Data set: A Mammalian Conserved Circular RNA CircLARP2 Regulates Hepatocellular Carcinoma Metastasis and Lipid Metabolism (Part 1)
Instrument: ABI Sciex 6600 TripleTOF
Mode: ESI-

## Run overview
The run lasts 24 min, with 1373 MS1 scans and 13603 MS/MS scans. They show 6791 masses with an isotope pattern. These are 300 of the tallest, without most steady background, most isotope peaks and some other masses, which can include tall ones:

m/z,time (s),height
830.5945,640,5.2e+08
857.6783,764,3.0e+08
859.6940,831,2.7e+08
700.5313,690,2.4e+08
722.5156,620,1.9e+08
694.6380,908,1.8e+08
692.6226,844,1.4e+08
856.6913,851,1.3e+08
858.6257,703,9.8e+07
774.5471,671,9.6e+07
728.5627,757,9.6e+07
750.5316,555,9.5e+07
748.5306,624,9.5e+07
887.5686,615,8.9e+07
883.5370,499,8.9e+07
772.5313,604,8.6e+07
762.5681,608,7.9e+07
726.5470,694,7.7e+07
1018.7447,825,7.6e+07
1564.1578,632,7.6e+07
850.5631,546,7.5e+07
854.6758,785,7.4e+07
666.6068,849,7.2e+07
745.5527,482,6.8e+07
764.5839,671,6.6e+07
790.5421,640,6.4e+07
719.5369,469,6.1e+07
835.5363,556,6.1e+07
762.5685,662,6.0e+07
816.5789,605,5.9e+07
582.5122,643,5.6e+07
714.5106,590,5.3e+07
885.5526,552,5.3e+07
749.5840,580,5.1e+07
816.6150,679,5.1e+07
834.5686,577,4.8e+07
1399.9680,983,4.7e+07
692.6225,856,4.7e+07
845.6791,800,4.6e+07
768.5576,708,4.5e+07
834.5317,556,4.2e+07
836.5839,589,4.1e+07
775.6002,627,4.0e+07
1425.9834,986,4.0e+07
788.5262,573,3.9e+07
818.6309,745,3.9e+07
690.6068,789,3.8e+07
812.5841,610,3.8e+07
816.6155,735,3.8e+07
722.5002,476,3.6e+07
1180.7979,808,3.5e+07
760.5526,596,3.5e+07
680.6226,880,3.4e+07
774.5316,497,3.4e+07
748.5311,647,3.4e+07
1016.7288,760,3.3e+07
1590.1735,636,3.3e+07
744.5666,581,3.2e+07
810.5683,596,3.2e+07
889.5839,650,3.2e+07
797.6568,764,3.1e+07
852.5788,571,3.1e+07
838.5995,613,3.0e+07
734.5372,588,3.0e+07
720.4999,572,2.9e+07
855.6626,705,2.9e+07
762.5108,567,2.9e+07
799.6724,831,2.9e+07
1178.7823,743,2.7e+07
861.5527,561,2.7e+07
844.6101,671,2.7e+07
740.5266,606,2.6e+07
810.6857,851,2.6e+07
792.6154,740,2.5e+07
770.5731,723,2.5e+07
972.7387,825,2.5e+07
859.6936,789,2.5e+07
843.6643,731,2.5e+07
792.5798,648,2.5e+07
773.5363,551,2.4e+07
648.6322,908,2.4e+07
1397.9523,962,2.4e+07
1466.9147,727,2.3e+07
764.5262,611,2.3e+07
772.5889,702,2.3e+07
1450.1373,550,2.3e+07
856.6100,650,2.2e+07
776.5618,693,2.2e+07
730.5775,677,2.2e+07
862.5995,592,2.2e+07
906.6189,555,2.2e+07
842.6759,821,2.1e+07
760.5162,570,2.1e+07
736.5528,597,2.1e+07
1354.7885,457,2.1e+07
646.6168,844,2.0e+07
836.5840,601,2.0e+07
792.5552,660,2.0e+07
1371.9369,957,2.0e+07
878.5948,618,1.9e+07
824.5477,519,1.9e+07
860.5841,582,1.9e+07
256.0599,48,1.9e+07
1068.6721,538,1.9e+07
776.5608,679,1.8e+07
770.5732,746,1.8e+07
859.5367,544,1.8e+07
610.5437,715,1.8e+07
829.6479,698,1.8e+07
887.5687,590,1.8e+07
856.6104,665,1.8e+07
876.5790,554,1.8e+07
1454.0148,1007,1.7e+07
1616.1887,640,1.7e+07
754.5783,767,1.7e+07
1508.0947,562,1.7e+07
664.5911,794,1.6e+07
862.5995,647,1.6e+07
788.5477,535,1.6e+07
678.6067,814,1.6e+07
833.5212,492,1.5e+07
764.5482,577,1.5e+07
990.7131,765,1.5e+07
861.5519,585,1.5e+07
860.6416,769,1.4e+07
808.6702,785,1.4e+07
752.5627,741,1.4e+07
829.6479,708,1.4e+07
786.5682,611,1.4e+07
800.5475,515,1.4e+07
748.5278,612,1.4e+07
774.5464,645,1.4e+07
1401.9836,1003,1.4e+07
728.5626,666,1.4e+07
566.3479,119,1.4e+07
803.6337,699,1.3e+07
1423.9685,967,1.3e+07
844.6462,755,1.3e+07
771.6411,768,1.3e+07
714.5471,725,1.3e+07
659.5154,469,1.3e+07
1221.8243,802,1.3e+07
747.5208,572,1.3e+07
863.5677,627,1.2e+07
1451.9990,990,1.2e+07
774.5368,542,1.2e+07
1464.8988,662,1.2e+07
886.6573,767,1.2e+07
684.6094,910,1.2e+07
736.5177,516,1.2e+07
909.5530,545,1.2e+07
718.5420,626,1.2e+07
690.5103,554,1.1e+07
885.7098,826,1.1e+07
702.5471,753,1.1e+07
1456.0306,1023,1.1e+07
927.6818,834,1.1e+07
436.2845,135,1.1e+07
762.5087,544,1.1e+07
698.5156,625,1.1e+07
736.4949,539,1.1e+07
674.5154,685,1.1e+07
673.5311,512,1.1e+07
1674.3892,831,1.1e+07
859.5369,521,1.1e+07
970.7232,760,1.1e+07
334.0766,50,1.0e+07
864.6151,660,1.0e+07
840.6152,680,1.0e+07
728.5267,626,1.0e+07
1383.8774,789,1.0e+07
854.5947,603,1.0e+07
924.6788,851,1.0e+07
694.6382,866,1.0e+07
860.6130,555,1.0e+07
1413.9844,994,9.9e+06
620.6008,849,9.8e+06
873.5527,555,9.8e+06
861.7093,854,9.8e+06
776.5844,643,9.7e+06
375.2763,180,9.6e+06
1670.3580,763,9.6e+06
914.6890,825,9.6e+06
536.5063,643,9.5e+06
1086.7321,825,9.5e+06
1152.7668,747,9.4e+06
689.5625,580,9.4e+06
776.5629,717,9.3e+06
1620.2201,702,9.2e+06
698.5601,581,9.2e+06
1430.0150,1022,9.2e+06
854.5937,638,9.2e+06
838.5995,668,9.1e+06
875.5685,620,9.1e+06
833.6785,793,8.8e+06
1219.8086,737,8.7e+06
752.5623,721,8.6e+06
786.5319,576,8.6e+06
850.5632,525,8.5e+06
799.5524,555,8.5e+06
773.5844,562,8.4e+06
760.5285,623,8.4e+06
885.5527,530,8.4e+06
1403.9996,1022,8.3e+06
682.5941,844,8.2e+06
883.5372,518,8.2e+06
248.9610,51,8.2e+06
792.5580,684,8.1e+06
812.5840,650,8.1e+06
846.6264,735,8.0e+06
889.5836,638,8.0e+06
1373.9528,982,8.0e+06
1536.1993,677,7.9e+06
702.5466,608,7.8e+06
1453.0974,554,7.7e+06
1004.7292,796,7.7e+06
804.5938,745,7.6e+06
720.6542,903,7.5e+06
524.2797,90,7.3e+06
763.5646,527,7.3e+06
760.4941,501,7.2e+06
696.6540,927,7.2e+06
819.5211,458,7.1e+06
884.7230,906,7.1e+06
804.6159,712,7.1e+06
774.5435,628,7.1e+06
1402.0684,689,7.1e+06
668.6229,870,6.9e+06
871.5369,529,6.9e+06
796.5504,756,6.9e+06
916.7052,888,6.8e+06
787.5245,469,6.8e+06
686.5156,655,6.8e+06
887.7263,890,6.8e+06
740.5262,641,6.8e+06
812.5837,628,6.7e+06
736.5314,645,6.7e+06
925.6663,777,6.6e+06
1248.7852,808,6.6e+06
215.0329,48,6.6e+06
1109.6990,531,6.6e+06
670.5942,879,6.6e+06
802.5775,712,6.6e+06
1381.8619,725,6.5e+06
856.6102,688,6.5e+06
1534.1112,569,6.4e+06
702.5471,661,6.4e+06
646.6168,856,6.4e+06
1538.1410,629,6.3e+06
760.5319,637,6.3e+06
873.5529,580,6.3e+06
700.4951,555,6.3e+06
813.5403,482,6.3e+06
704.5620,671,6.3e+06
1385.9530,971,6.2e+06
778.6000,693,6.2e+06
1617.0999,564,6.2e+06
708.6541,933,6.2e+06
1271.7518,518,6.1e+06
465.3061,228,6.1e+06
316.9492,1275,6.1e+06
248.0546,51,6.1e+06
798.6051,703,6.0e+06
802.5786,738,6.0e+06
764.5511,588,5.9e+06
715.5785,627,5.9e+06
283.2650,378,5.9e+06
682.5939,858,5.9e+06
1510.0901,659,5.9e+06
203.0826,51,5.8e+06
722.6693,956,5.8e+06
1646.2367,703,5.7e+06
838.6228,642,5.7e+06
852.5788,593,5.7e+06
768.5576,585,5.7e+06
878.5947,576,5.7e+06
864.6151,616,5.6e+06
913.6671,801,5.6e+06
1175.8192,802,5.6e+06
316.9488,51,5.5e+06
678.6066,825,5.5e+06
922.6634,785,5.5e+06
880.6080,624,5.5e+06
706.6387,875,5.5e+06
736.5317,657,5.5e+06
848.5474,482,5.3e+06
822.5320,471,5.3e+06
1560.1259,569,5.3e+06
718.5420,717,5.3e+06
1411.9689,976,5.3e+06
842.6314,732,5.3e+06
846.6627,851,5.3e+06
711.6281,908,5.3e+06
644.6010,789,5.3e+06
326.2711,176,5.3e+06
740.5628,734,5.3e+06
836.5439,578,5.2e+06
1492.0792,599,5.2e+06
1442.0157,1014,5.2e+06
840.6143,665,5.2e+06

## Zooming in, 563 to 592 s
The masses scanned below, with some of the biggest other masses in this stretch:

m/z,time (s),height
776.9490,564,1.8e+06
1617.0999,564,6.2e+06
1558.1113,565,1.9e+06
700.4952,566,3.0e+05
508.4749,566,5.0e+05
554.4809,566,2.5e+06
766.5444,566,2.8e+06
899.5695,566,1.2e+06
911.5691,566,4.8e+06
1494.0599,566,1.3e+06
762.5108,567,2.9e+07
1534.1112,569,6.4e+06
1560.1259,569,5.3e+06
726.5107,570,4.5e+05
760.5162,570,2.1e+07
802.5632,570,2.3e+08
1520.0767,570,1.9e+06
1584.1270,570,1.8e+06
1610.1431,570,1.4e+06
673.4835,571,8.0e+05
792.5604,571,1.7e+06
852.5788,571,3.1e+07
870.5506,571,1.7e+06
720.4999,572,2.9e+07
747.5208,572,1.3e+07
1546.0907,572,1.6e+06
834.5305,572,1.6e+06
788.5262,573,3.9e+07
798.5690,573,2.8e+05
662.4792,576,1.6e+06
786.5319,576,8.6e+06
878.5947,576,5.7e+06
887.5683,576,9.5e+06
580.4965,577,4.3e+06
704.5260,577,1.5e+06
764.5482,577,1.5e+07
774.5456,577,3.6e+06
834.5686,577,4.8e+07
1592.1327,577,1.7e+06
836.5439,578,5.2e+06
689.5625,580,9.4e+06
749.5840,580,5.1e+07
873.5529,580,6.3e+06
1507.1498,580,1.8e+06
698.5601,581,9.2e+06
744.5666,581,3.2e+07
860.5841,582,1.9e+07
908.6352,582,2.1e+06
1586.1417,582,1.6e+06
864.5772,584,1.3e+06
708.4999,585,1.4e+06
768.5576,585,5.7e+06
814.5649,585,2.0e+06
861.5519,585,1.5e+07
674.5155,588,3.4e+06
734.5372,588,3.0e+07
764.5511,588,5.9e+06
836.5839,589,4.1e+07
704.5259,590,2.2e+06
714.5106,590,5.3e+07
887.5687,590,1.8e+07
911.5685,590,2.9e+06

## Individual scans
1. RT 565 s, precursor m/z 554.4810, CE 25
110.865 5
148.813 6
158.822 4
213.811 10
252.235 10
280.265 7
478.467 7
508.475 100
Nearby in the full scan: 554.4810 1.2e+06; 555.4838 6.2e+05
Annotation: The ion is C33H64NO5-. Class: Sphingolipids.
Assigned peaks:
- 280.265 C18H34NO-
- 508.475 C32H62NO3- (CH2O2 lost)

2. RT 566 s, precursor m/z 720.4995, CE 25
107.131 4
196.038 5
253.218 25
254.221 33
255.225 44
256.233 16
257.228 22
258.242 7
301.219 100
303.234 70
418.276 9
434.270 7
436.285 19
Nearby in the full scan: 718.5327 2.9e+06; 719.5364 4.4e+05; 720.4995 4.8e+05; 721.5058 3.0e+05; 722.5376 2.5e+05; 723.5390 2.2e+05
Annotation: Probably PE O-36:6, C41H72NO7P, as [M-H]-.
Assigned peaks:
- 196.038 C5H11NO5P-
- 253.218 C16H29O2-
- 257.228 C19H29-
- 301.219 C20H29O2-
- 303.234 C20H31O2-
- 436.285 C21H43NO6P-

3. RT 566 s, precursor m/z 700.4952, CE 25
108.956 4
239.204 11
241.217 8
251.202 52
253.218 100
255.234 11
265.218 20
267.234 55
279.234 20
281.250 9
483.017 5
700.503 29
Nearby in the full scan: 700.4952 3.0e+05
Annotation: Tentative composition C38H71NO8P-.
Assigned peaks:
- 241.217 C15H29O2-
- 251.202 C16H27O2-
- 253.218 C16H29O2-
- 255.234 C16H31O2-
- 265.218 C17H29O2-
- 267.234 C17H31O2-
- 279.234 C18H31O2-
- 281.250 C18H33O2-

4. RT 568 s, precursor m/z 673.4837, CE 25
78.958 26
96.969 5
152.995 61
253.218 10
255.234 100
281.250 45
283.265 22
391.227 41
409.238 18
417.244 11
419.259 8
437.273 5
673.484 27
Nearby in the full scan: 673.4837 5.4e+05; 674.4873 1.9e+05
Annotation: The fragments point to phosphatidic acid: PA 16:0_18:1, C37H71O8P, [M-H]-.
Assigned peaks:
- 152.995 C3H6O5P-
- 253.218 C16H29O2-
- 255.234 C16H31O2-
- 281.250 C18H33O2-
- 283.265 C18H35O2-
- 391.227 C19H36O6P-
- 409.238 C19H38O7P-
- 419.259 C21H40O6P-
- 673.484 C37H70O8P- (precursor)

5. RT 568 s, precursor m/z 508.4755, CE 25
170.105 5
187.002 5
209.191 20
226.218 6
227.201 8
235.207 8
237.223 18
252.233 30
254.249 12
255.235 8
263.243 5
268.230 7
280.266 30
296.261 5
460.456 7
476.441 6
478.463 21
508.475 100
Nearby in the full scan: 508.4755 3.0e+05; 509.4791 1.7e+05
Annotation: Appears at about the same time as scan 1, whose fragments include this mass, so it may be a piece broken off in the ion source. Without that clue: Ion C32H62NO3-, likely [M-H]- of C32H63NO3; structure open.
Assigned peaks:
- 209.191 C14H25O-
- 226.218 C14H28NO-
- 227.201 C14H27O2-
- 235.207 C16H27O-
- 237.223 C16H29O-
- 252.233 C16H30NO-
- 254.249 C16H32NO-
- 280.266 C18H34NO-
- 508.475 C32H62NO3- (precursor)

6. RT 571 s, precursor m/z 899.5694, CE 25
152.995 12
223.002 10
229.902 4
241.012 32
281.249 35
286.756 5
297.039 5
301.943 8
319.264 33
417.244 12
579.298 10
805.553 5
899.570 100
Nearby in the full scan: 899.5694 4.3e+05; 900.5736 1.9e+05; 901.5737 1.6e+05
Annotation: Lipid: PI 18:1_21:3 (C48H85O13P, [M-H]-).
Assigned peaks:
- 223.002 C6H8O7P-
- 241.012 C6H10O8P-
- 281.249 C18H33O2-
- 297.039 C9H14O9P-
- 319.264 C21H35O2-
- 417.244 C28H33O3-
- 899.570 C48H84O13P- (precursor)

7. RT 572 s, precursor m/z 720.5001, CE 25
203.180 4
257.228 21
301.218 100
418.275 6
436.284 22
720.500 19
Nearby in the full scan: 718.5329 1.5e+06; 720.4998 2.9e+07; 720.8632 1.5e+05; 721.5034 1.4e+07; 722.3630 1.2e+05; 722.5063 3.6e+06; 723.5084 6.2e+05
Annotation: The ion is C41H71NO7P-. Class: Glycerophospholipids.
Assigned peaks:
- 203.180 C15H23-
- 257.228 C19H29-
- 301.218 C20H29O2-
- 418.275 C21H41NO5P-
- 436.284 C21H43NO6P-
- 720.500 C41H71NO7P- (precursor)

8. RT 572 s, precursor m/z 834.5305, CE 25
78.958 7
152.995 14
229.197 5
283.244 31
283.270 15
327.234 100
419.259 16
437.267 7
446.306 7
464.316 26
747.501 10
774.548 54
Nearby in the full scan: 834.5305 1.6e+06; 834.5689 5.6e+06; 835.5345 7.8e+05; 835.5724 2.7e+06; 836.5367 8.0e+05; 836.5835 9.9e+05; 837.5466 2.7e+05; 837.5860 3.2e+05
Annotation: The ion is C46H77NO10P-. Class: Glycerophospholipids.
Assigned peaks:
- 78.958 O3P-
- 152.995 C3H6O5P-
- 229.197 C17H25-
- 283.244 C21H31-
- 327.234 C22H31O2-
- 419.259 C21H40O6P-
- 437.267 C21H42O7P-
- 446.306 C23H45NO5P-
- 464.316 C23H47NO6P-

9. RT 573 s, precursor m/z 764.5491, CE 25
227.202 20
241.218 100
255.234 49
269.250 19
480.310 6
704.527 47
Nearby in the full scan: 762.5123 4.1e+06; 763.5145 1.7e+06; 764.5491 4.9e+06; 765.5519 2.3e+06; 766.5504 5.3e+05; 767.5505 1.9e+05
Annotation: PC 31:0, C39H78NO8P, [M+HCOO]-; phosphatidylcholine by its class-specific fragments. Only the total of carbons and double bonds is known.
Assigned peaks:
- 227.202 C14H27O2-
- 241.218 C15H29O2-
- 255.234 C16H31O2-
- 269.250 C17H33O2-
- 480.310 C23H47NO7P-
- 704.527 C38H75NO8P- (C2H4O2 lost)

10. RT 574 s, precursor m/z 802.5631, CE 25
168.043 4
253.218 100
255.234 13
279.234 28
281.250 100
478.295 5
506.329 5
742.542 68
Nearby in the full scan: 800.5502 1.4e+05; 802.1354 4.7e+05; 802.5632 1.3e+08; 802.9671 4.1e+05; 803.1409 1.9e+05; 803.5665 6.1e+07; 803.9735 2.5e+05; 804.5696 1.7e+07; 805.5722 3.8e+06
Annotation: Level 3: PC 16:1_18:1 | C42H80NO8P | [M+HCOO]-. Double-bond positions are not determined.
Assigned peaks:
- 253.218 C16H29O2-
- 255.234 C16H31O2-
- 279.234 C18H31O2-
- 281.250 C18H33O2-
- 478.295 C23H45NO7P-
- 742.542 C41H77NO8P- (C2H4O2 lost)

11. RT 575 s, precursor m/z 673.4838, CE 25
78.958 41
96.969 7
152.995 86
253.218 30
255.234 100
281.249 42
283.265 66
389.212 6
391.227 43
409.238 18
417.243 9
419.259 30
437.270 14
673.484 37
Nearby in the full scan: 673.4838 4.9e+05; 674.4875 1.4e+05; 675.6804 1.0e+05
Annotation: PA 34:1, C37H71O8P, [M-H]-; phosphatidic acid by its class-specific fragments. Only the total of carbons and double bonds is known.
Assigned peaks:
- 96.969 H2O4P-
- 152.995 C3H6O5P-
- 253.218 C16H29O2-
- 255.234 C16H31O2-
- 281.249 C18H33O2-
- 283.265 C18H35O2-
- 389.212 C19H34O6P-
- 391.227 C19H36O6P-
- 409.238 C19H38O7P-
- 417.243 C21H38O6P-
- 419.259 C21H40O6P-
- 437.270 C21H42O7P-
- 673.484 C37H70O8P- (precursor)

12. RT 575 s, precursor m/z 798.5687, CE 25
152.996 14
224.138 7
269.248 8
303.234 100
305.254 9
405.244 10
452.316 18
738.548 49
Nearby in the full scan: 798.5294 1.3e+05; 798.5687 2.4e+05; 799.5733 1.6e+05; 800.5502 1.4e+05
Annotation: Ion C44H81NO9P-, likely [M+HCOO]- of C43H80NO7P; structure open. Class: Glycerophospholipids.
Assigned peaks:
- 152.996 C3H6O5P-
- 303.234 C20H31O2-
- 405.244 C27H33O3-
- 452.316 C22H47NO6P-
- 738.548 C42H77NO7P- (C2H4O2 lost)

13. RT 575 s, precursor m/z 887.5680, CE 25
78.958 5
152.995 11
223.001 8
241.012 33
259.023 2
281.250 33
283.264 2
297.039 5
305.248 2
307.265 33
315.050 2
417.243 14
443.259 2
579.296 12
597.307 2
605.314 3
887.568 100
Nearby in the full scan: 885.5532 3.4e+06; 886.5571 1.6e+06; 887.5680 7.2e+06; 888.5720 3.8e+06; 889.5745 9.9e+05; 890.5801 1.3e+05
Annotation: phosphatidylinositol; PI 18:1_20:2; C47H85O13P; [M-H]-.
Assigned peaks:
- 152.995 C3H6O5P-
- 223.001 C6H8O7P-
- 241.012 C6H10O8P-
- 259.023 C6H12O9P-
- 281.250 C18H33O2-
- 283.264 C18H35O2-
- 297.039 C9H14O9P-
- 307.265 C20H35O2-
- 315.050 C9H16O10P-
- 417.243 C21H38O6P-
- 443.259 C23H40O6P-
- 579.296 C27H48O11P-
- 597.307 C27H50O12P-
- 887.568 C47H84O13P- (precursor)

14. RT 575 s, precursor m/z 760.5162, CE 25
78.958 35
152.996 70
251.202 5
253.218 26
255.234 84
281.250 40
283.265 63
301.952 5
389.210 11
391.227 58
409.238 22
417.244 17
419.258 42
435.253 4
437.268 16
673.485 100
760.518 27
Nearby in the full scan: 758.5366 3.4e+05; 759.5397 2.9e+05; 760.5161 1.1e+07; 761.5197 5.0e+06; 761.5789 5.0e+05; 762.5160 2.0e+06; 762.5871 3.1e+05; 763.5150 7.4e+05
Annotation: phosphatidylserine; PS 34:1; C40H76NO10P; [M-H]-.
Assigned peaks:
- 152.996 C3H6O5P-
- 251.202 C16H27O2-
- 253.218 C16H29O2-
- 255.234 C16H31O2-
- 281.250 C18H33O2-
- 283.265 C18H35O2-
- 391.227 C19H36O6P-
- 409.238 C19H38O7P-
- 419.258 C21H40O6P-
- 435.253 C21H40O7P-
- 437.268 C21H42O7P-
- 673.485 C37H70O8P- (C3H5NO2 lost)
- 760.518 C40H75NO10P- (precursor)

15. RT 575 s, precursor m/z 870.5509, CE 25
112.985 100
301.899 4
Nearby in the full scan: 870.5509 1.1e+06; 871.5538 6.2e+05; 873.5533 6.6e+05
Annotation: Comes out with scan 10, and the two masses fit one molecule, C42H80NO8P, as [M+HCOO]- there and [M+HCOO+HCOONa]- here. That would make the ion C44H82NNaO12P-.
Assigned peaks:
- 112.985 C2H2NaO4-

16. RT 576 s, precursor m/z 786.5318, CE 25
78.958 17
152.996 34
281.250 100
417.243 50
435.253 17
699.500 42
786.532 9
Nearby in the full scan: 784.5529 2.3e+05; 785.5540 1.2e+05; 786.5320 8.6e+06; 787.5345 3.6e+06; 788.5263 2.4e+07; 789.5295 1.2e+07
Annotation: Appears at about the same time as scan 9, and the two masses fit one molecule, C39H78NO8P, as [M+HCOO]- there and [M-H+HCOONa]- here. The ion is then C40H78NNaO10P-.
Assigned peaks:
- 281.250 C18H33O2-
- 435.253 C21H40O7P-
- 699.500 C39H72O8P-
- 786.532 C40H78NNaO10P- (precursor)

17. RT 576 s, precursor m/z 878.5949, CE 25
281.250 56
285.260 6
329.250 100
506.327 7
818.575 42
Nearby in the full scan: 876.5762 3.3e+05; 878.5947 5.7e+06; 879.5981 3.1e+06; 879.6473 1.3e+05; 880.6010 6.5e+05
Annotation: [M+HCOO]- of PC 18:1_22:5, C48H84NO8P (rule-based lipid annotation). Double-bond positions are not determined.
Assigned peaks:
- 281.250 C18H33O2-
- 285.260 C21H33-
- 329.250 C22H33O2-
- 506.327 C25H49NO7P-
- 818.575 C47H81NO8P- (C2H4O2 lost)

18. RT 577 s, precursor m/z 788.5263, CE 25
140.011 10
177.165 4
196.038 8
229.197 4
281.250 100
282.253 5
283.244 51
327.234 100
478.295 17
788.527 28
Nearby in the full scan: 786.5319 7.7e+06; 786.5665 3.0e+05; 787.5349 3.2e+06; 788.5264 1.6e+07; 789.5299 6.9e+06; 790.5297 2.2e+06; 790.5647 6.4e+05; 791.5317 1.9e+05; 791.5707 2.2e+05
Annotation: Level 3: PE 18:1_22:6 | C45H76NO8P | [M-H]-.
Assigned peaks:
- 140.011 C2H7NO4P-
- 177.165 C13H21-
- 196.038 C5H11NO5P-
- 229.197 C17H25-
- 281.250 C18H33O2-
- 283.244 C21H31-
- 327.234 C22H31O2-
- 478.295 C23H45NO7P-
- 788.527 C45H75NO8P- (precursor)

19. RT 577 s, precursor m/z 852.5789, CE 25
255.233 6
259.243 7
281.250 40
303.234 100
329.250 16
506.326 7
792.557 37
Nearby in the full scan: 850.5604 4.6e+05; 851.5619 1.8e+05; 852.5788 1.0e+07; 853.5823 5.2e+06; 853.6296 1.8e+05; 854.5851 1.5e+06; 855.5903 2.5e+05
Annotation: phosphatidylcholine; PC 18:1_20:4; C46H82NO8P; [M+HCOO]-.
Assigned peaks:
- 255.233 C16H31O2-
- 259.243 C19H31-
- 281.250 C18H33O2-
- 303.234 C20H31O2-
- 329.250 C22H33O2-
- 506.326 C25H49NO7P-
- 792.557 C45H79NO8P- (C2H4O2 lost)

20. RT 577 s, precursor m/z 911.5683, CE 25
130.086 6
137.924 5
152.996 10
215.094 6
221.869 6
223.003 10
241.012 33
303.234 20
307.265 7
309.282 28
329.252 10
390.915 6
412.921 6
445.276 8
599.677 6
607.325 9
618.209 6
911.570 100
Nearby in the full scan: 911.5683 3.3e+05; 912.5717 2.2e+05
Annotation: Fragments are those of a phosphatidylinositol. Mass fits PI 20:1_20:4, C49H85O13P, as [M-H]-.
Assigned peaks:
- 152.996 C3H6O5P-
- 215.094 C10H15O5-
- 223.003 C6H8O7P-
- 303.234 C20H31O2-
- 307.265 C20H35O2-
- 309.282 C20H37O2-
- 445.276 C30H37O3-
- 911.570 C49H84O13P- (precursor)

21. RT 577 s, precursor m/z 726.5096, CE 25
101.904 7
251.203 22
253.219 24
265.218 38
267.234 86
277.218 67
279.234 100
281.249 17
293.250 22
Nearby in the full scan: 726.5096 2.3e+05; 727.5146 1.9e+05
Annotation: Ion C40H73NO8P-, likely [M-H]- of C40H74NO8P; structure open. Class: Glycerophospholipids.
Assigned peaks:
- 253.219 C16H29O2-
- 265.218 C17H29O2-
- 267.234 C17H31O2-
- 277.218 C18H29O2-
- 279.234 C18H31O2-
- 281.249 C18H33O2-
- 293.250 C19H33O2-

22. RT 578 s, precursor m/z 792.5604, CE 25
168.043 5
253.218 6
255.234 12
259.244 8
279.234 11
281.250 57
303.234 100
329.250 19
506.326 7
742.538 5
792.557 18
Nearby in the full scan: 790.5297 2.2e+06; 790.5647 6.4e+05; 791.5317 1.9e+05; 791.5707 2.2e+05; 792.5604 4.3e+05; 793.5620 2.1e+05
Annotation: Appears at about the same time as scan 19, which has this ion among its fragments, so it may be a piece broken off in the ion source. Without that clue: The ion is C45H79NO8P-. Class: Glycerophospholipids.
Assigned peaks:
- 168.043 C4H11NO4P-
- 253.218 C16H29O2-
- 255.234 C16H31O2-
- 259.244 C19H31-
- 279.234 C18H31O2-
- 281.250 C18H33O2-
- 303.234 C20H31O2-
- 329.250 C22H33O2-
- 506.326 C25H49NO7P-
- 792.557 C45H79NO8P- (precursor)

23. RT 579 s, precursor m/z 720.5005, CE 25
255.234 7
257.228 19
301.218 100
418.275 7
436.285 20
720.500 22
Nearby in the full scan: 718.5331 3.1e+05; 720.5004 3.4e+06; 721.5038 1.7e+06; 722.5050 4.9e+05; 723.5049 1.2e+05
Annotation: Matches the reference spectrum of PE O-36:6: C41H72NO7P, ion [M-H]-.
Assigned peaks:
- 257.228 C19H29-
- 301.218 C20H29O2-
- 418.275 C21H41NO5P-
- 436.285 C21H43NO6P-
- 720.500 C41H71NO7P- (precursor)

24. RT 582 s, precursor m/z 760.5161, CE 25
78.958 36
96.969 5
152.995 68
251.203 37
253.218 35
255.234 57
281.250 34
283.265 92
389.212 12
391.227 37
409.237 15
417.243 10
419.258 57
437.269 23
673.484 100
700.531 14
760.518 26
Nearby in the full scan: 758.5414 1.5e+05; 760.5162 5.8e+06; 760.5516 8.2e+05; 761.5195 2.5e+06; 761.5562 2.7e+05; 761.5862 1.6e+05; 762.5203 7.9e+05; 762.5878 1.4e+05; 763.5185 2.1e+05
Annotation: Level 3: PS 34:1 | C40H76NO10P | [M-H]-. Only the total of carbons and double bonds is known.
Assigned peaks:
- 96.969 H2O4P-
- 152.995 C3H6O5P-
- 251.203 C16H27O2-
- 253.218 C16H29O2-
- 255.234 C16H31O2-
- 281.250 C18H33O2-
- 283.265 C18H35O2-
- 389.212 C19H34O6P-
- 391.227 C19H36O6P-
- 409.237 C19H38O7P-
- 417.243 C21H38O6P-
- 419.258 C21H40O6P-
- 437.269 C21H42O7P-
- 673.484 C37H70O8P- (C3H5NO2 lost)
- 760.518 C40H75NO10P- (precursor)

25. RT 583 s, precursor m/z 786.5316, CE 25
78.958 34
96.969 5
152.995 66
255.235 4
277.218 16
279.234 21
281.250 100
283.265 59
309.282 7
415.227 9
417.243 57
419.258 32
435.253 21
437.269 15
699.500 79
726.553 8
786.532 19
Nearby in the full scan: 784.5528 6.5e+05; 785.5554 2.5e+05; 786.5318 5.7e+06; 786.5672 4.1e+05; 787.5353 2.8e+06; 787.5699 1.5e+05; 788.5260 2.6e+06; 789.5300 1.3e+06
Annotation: Elutes with scan 9, and the two masses fit one molecule, C39H78NO8P, as [M+HCOO]- there and [M-H+HCOONa]- here. From this scan alone: The fragments point to phosphatidylserine: PS 18:1_18:1, C42H78NO10P, [M-H]-.
Assigned peaks:
- 96.969 H2O4P-
- 152.995 C3H6O5P-
- 255.235 C16H31O2-
- 277.218 C18H29O2-
- 279.234 C18H31O2-
- 281.250 C18H33O2-
- 283.265 C18H35O2-
- 309.282 C20H37O2-
- 415.227 C21H36O6P-
- 417.243 C21H38O6P-
- 419.258 C21H40O6P-
- 435.253 C21H40O7P-
- 437.269 C21H42O7P-
- 699.500 C39H72O8P- (C3H5NO2 lost)
- 786.532 C42H77NO10P- (precursor)

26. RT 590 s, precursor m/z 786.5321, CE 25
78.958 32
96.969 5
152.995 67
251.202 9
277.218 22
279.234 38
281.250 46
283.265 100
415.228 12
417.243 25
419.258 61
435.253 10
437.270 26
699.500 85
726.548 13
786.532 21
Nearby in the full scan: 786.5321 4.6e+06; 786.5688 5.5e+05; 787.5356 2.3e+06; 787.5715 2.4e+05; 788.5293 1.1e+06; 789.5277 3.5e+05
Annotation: This mass peaks at the same time as that of scan 9, and the two masses fit one molecule, C39H78NO8P, as [M+HCOO]- there and [M-H+HCOONa]- here. Without that clue: [M-H]- of PS 36:2, C42H78NO10P (rule-based lipid annotation). Only the total of carbons and double bonds is known.
Assigned peaks:
- 152.995 C3H6O5P-
- 251.202 C16H27O2-
- 277.218 C18H29O2-
- 279.234 C18H31O2-
- 281.250 C18H33O2-
- 283.265 C18H35O2-
- 415.228 C28H31O3-
- 417.243 C21H38O6P-
- 419.258 C21H40O6P-
- 435.253 C21H40O7P-
- 437.270 C21H42O7P-
- 699.500 C39H72O8P- (C3H5NO2 lost)
- 786.532 C42H77NO10P- (precursor)

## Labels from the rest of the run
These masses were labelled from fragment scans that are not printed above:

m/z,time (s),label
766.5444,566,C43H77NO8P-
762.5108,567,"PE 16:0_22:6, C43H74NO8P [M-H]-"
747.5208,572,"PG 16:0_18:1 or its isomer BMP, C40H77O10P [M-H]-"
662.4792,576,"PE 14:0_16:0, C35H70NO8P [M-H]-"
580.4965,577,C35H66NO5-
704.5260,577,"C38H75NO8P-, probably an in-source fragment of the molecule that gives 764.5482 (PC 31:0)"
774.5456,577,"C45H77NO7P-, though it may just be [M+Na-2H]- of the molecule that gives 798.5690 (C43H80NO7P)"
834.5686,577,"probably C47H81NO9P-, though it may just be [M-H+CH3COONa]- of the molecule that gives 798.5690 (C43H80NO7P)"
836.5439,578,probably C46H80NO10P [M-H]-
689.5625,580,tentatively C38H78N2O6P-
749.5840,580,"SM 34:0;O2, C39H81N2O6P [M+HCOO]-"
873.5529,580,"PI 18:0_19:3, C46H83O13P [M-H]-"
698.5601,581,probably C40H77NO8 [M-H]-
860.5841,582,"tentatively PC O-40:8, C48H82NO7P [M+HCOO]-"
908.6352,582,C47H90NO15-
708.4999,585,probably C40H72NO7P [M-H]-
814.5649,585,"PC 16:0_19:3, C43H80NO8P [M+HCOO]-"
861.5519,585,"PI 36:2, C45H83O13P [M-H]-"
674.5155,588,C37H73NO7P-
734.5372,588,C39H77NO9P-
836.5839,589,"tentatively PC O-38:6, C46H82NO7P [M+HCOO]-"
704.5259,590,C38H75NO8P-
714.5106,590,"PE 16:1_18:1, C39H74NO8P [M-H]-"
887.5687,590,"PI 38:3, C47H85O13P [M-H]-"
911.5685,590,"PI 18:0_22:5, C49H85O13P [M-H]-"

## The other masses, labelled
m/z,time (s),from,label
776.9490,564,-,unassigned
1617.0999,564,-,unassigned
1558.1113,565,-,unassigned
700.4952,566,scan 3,tentatively C38H71NO8P-
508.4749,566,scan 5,probably C32H63NO3 [M-H]-
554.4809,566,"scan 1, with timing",probably [M+HCOO]- of the molecule that gives 508.4749 (C32H63NO3)
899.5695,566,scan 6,"PI 18:1_21:3, C48H85O13P [M-H]-"
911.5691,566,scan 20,"PI 20:1_20:4, C49H85O13P [M-H]-"
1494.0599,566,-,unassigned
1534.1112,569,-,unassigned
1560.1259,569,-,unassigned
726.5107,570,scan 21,probably C40H74NO8P [M-H]-
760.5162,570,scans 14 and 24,"PS 34:1, C40H76NO10P [M-H]-"
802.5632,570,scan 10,"PC 16:1_18:1, C42H80NO8P [M+HCOO]-"
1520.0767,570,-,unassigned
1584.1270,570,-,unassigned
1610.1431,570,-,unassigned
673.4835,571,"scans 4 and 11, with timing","PA 16:0_18:1, C37H71O8P [M-H]-, though it may just be an in-source fragment of the molecule that gives 760.5162 (PS 34:1)"
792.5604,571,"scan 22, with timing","C45H79NO8P-, probably an in-source fragment of the molecule that gives 852.5788 (PC 18:1_20:4)"
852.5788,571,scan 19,"PC 18:1_20:4, C46H82NO8P [M+HCOO]-"
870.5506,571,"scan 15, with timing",probably [M+HCOO+HCOONa]- of the molecule that gives 802.5632 (PC 16:1_18:1)
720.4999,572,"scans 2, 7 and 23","likely PE O-36:6, C41H72NO7P [M-H]-"
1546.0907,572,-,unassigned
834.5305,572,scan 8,C46H77NO10P-
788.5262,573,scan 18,"PE 18:1_22:6, C45H76NO8P [M-H]-"
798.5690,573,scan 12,probably C43H80NO7P [M+HCOO]-
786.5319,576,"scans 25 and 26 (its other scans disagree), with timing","PS 18:1_18:1, C42H78NO10P [M-H]-, though it may just be [M-H+HCOONa]- of the molecule that gives 764.5482 (PC 31:0)"
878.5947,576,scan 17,"PC 18:1_22:5, C48H84NO8P [M+HCOO]-"
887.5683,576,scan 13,"PI 18:1_20:2, C47H85O13P [M-H]-"
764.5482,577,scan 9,"PC 31:0, C39H78NO8P [M+HCOO]-"
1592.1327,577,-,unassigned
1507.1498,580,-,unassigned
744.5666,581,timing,probably [M+HCOO]- of the molecule that gives 698.5601 (C40H77NO8)
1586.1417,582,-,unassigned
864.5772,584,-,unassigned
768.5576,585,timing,probably [M-H]- of the molecule that gives 814.5649 (PC 16:0_19:3)
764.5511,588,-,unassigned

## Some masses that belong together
- At 566 s, 2 masses probably come from one molecule, C32H63NO3: 508.4749 [M-H]- and 554.4809 [M+HCOO]-.
- At 570 s, 2 masses probably come from one molecule, PC 16:1_18:1 (C42H80NO8P): 802.5632 [M+HCOO]- and 870.5506 [M+HCOO+HCOONa]-.
- At 571 s, 2 masses probably come from one molecule, PC 18:1_20:4 (C46H82NO8P): 852.5788 [M+HCOO]- and 792.5604 fragment.
- At 577 s, 2 masses probably come from one molecule, PC 31:0 (C39H78NO8P): 764.5482 [M+HCOO]- and 704.5260 fragment.
- At 581 s, 2 masses probably come from one molecule, C40H77NO8: 698.5601 [M-H]- and 744.5666 [M+HCOO]-.
- At 585 s, 2 masses probably come from one molecule, PC 16:0_19:3 (C43H80NO8P): 814.5649 [M+HCOO]- and 768.5576 [M-H]-.